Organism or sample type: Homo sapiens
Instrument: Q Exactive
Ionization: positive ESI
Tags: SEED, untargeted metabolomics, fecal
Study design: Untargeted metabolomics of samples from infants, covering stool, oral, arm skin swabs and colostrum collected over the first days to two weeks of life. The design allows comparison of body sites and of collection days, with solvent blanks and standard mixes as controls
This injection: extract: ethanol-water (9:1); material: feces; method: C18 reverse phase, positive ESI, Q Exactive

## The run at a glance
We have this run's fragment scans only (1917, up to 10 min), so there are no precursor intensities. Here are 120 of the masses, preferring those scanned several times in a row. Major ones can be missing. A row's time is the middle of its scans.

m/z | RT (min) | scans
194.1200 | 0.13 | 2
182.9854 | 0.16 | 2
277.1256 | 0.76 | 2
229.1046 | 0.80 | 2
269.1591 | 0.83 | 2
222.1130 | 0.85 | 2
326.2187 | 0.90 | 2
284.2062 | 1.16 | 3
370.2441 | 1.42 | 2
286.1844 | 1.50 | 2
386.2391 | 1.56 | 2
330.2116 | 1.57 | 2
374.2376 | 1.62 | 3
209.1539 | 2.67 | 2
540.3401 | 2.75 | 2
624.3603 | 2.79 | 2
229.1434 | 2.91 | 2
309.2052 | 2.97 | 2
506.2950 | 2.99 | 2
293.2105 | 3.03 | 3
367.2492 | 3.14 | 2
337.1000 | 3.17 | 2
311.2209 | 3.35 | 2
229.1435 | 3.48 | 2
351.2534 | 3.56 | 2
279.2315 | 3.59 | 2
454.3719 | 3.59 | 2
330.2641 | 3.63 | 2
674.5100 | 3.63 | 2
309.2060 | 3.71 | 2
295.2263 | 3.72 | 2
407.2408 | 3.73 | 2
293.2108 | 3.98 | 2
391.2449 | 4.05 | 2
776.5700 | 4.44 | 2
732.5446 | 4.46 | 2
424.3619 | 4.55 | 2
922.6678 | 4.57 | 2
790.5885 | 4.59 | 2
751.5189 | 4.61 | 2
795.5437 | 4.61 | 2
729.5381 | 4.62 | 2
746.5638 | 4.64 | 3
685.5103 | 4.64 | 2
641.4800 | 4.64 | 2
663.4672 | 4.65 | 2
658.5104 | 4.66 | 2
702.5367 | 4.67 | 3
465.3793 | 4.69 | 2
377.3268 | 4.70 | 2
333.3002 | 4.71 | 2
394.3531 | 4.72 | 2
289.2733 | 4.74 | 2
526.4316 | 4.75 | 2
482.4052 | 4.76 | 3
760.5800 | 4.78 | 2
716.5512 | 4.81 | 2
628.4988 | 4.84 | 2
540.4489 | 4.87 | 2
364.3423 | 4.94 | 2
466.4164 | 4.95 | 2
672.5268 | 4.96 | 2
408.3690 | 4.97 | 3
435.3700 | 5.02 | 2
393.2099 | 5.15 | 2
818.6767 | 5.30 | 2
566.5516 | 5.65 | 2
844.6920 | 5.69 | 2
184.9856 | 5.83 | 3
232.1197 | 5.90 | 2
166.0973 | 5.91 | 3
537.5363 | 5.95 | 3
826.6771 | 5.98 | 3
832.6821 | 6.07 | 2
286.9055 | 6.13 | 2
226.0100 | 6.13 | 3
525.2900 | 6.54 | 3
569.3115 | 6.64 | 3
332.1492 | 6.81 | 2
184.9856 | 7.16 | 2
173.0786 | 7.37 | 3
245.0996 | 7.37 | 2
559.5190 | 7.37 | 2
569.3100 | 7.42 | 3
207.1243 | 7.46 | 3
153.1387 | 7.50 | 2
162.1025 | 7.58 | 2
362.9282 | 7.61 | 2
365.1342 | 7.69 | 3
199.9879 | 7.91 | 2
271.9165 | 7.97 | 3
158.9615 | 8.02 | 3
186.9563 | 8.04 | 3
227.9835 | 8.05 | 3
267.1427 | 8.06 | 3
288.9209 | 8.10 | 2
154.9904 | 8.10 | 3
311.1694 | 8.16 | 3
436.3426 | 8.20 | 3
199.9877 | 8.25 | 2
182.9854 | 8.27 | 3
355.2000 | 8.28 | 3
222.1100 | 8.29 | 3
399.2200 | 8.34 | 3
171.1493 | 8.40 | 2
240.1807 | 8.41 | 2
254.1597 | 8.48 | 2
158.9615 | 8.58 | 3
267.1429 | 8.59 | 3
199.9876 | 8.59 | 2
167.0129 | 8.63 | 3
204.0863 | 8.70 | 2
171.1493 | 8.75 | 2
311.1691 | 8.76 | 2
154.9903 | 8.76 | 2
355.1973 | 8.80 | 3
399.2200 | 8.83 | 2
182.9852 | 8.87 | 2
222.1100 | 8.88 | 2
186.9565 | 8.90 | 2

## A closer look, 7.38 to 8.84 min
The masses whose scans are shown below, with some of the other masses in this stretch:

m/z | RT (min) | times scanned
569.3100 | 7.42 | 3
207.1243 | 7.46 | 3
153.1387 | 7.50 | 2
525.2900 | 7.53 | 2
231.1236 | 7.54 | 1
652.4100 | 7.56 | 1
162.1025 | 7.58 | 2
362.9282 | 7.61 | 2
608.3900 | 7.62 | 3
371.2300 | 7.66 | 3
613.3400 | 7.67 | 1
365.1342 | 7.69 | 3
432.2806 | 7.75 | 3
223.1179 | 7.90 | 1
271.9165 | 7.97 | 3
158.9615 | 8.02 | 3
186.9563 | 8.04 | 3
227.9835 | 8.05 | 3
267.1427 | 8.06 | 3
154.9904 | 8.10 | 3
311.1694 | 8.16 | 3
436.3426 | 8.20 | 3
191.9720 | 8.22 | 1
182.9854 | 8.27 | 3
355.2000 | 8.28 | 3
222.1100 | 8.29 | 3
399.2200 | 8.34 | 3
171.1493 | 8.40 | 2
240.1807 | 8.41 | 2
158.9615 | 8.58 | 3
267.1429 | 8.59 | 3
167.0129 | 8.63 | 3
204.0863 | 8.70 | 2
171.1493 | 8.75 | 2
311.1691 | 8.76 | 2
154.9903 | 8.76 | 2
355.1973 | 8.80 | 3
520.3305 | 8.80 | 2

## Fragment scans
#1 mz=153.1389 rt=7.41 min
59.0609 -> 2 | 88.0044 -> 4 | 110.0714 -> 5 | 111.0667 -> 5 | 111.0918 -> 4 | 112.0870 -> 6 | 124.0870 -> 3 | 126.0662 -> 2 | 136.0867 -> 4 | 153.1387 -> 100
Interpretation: Best ion formula, uncertain: C9H17N2+. This scan alone may not settle the call.

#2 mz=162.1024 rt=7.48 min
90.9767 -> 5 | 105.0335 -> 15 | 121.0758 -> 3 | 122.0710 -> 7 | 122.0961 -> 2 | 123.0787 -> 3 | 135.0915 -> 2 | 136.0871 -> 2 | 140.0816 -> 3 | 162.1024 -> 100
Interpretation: Likely formula C9H11N3 ([M+H]+, ion C9H12N3+). Estimated probability 0.90.
Assigned peaks:
- 162.1024 = C9H12N3+ precursor
- 136.0871 = C7H10N3+ (C2H2 lost)
- 135.0915 = C8H11N2+ (HCN lost)
- 123.0787 = C6H9N3+•
- 122.0961 = C8H12N+ (CN2 lost)
- 122.0710 = C6H8N3+ (C3H4 lost)
- 121.0758 = C7H9N2+ (C2H3N lost)

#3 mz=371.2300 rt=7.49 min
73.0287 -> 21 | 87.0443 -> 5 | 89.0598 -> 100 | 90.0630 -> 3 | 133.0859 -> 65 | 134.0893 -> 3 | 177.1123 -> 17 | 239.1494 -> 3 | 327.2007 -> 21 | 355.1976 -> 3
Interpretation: Tentatively Octaethylene glycol, OCCOCCOCCOCCOCCOCCOCCOCCO (C16H34O9, [M+H]+). Estimated probability 0.66.
Chance of each structure for C16H34O9 [M+H]+:
- Octaethylene glycol, OCCOCCOCCOCCOCCOCCOCCOCCO, p=66%
- something else, p=34%
Assigned peaks:
- 327.2007 = C14H31O8+ (C2H4O lost)
- 89.0598 = C4H9O2+
- 87.0443 = C4H7O2+
- 73.0287 = C3H5O2+

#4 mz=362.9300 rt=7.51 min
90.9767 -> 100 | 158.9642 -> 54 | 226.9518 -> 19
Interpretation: Reads as salt cluster ion. Estimated probability 0.97.

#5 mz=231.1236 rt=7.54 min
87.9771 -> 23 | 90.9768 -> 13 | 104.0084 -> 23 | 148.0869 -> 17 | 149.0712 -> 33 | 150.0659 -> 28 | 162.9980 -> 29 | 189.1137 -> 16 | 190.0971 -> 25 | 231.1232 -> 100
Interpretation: The ion is C12H15N4O+. This scan alone may not settle the call. Estimated probability 0.96.
Assigned peaks:
- 231.1232 = C12H15N4O+ precursor
- 190.0971 = C10H12N3O+ (C2H3N lost)
- 189.1137 = C10H13N4+ (C2H2O lost)
- 150.0659 = C7H8N3O+ (C5H7N lost)
- 149.0712 = C8H9N2O+ (C4H6N2 lost)
- 148.0869 = C8H10N3+ (C4H5NO lost)

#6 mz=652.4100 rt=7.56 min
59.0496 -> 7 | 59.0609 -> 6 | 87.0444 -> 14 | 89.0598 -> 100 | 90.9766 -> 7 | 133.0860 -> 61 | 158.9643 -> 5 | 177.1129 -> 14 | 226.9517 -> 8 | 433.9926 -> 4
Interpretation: Likely HO-PEG14-OH, OCCOCCOCCOCCOCCOCCOCCOCCOCCOCCOCCOCCOCCOCCO (C28H58O15, [M+NH4]+). Estimated probability 0.83. Class: Organooxygen compounds.
Chance of each structure for C28H58O15 [M+NH4]+:
- HO-PEG14-OH, OCCOCCOCCOCCOCCOCCOCCOCCOCCOCCOCCOCCOCCOCCO, p=83%
- something else, p=17%
Assigned peaks:
- 89.0598 = C4H9O2+
- 87.0444 = C4H7O2+
- 59.0496 = C3H7O+

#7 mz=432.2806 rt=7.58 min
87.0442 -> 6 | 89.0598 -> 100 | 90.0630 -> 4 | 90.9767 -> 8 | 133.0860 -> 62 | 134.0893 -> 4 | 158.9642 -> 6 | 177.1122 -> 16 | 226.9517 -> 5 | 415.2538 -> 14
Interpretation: Likely Nonaethylene glycol, OCCOCCOCCOCCOCCOCCOCCOCCOCCO (C18H38O10, [M+NH4]+). Estimated probability 0.87. Class: Organooxygen compounds.
Chance of each structure for C18H38O10 [M+NH4]+:
- Nonaethylene glycol, OCCOCCOCCOCCOCCOCCOCCOCCOCCO, p=87%
- something else, p=13%
Assigned peaks:
- 415.2538 = C18H39O10+ (NH3 lost)
- 89.0598 = C4H9O2+
- 87.0442 = C4H7O2+

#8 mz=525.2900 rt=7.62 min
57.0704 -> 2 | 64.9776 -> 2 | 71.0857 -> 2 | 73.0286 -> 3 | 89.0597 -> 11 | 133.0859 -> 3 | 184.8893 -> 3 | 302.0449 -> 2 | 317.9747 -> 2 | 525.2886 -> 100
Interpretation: Likely undecaethylene glycol, OCCOCCOCCOCCOCCOCCOCCOCCOCCOCCOCCO (C22H46O12, [M+Na]+). Estimated probability 0.82. Class: Organooxygen compounds. Another ion of the same compound would help confirm this.
Assigned peaks:
- 525.2886 = C22H46NaO12+ precursor
- 89.0597 = C4H9O2+
- 73.0286 = C3H5O2+
- 71.0857 = C5H11+
- 57.0704 = C4H9+

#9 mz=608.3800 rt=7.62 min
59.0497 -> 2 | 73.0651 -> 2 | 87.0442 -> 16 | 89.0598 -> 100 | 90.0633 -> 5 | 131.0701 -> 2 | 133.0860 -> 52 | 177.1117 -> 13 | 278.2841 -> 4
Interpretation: Likely HO-PEG13-OH, OCCOCCOCCOCCOCCOCCOCCOCCOCCOCCOCCOCCOCCO or a close isomer (C26H54O14, [M+NH4]+). Estimated probability 0.85. Class: Organooxygen compounds.
Chance of each structure for C26H54O14 [M+NH4]+:
- HO-PEG13-OH, OCCOCCOCCOCCOCCOCCOCCOCCOCCOCCOCCOCCOCCO, p=40%
- something else, p=60%
Assigned peaks:
- 278.2841 = C19H36N+
- 89.0598 = C4H9O2+
- 87.0442 = C4H7O2+

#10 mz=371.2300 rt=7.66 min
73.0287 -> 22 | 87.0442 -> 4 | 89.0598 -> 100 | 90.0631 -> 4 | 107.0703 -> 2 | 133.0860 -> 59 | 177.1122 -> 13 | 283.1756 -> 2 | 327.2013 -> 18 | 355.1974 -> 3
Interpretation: Tentatively Octaethylene glycol, OCCOCCOCCOCCOCCOCCOCCOCCO (C16H34O9, [M+H]+). Estimated probability 0.66.
Chance of each structure for C16H34O9 [M+H]+:
- Octaethylene glycol, OCCOCCOCCOCCOCCOCCOCCOCCO, p=66%
- something else, p=34%
Assigned peaks:
- 327.2013 = C14H31O8+ (C2H4O lost)
- 89.0598 = C4H9O2+
- 87.0442 = C4H7O2+
- 73.0287 = C3H5O2+

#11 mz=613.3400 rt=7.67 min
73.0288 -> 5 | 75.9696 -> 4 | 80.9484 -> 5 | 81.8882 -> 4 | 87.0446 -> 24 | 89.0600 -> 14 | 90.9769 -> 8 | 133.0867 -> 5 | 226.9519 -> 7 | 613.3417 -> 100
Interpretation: Likely HO-PEG13-OH, OCCOCCOCCOCCOCCOCCOCCOCCOCCOCCOCCOCCOCCO (C26H54O14, [M+Na]+). Another ion of the same compound would help confirm this. Estimated probability 0.74.
Assigned peaks:
- 613.3417 = C26H54NaO14+ precursor
- 89.0600 = C4H9O2+
- 87.0446 = C4H7O2+
- 73.0288 = C3H5O2+

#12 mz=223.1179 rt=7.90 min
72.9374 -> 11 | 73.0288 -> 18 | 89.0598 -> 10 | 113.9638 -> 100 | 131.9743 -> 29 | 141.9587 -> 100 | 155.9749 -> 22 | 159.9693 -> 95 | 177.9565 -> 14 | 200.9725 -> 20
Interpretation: Best ion formula, uncertain: C9H19O6+. Much of the strong signal is not assigned to this ion.

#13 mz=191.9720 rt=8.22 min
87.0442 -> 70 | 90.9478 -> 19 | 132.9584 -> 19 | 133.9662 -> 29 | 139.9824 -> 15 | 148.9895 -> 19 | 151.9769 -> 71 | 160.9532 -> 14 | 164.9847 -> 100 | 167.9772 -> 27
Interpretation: Reads as inorganic or metal-containing ion. Estimated probability 0.80.

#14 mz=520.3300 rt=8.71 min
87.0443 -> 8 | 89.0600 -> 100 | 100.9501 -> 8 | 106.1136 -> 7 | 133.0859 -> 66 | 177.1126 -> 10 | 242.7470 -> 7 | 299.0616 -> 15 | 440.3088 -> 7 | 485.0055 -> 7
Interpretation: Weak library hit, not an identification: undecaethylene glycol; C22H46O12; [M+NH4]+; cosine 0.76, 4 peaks. By mass alone: 89.0600 C4H9O2+, 87.0443 C4H7O2+.

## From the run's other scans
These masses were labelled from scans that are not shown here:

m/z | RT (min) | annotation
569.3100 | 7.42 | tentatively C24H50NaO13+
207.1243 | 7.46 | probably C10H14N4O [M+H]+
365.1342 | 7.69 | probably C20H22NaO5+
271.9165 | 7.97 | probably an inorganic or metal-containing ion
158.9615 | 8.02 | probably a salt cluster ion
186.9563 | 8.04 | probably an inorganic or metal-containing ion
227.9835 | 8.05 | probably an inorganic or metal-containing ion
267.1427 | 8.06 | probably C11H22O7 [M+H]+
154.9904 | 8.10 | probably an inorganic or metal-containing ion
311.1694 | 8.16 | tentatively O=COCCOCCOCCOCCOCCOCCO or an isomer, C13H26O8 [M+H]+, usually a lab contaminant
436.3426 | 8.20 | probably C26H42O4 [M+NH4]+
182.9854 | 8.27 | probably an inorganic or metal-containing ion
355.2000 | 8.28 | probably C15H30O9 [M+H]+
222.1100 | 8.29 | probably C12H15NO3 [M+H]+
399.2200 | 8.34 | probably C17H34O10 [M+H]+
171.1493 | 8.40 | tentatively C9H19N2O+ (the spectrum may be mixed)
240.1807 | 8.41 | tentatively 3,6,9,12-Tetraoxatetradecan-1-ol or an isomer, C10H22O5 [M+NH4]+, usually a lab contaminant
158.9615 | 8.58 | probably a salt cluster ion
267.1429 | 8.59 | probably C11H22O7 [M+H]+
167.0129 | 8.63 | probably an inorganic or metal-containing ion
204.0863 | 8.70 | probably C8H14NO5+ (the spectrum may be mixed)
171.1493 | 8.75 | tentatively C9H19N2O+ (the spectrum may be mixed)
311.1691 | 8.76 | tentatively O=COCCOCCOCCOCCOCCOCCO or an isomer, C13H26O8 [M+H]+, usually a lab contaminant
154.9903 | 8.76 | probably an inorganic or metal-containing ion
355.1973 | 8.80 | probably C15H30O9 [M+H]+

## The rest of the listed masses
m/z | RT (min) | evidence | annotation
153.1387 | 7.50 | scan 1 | tentatively C9H17N2+
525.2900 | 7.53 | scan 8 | likely undecaethylene glycol, C22H46O12 [M+Na]+, usually a lab contaminant
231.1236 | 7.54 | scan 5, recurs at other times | probably C12H15N4O+ (perhaps background, or a peak's tail)
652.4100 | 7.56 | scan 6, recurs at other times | likely HO-PEG14-OH, C28H58O15 [M+NH4]+, usually a lab contaminant (perhaps background, or a peak's tail)
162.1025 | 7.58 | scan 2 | probably C9H11N3 [M+H]+
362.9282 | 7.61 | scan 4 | probably a salt cluster ion
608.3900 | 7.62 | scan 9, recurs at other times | likely HO-PEG13-OH or an isomer, C26H54O14 [M+NH4]+, usually a lab contaminant (perhaps background, or a peak's tail)
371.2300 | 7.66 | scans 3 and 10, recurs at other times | tentatively Octaethylene glycol, C16H34O9 [M+H]+, usually a lab contaminant (perhaps background, or a peak's tail)
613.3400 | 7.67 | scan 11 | likely HO-PEG13-OH, C26H54O14 [M+Na]+, usually a lab contaminant
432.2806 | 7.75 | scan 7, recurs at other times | likely Nonaethylene glycol, C18H38O10 [M+NH4]+, usually a lab contaminant (perhaps background, or a peak's tail)
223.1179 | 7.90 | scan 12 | tentatively C9H19O6+ (the spectrum may be mixed)
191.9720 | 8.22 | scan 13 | probably an inorganic or metal-containing ion
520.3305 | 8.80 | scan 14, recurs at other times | no label (perhaps background, or a peak's tail)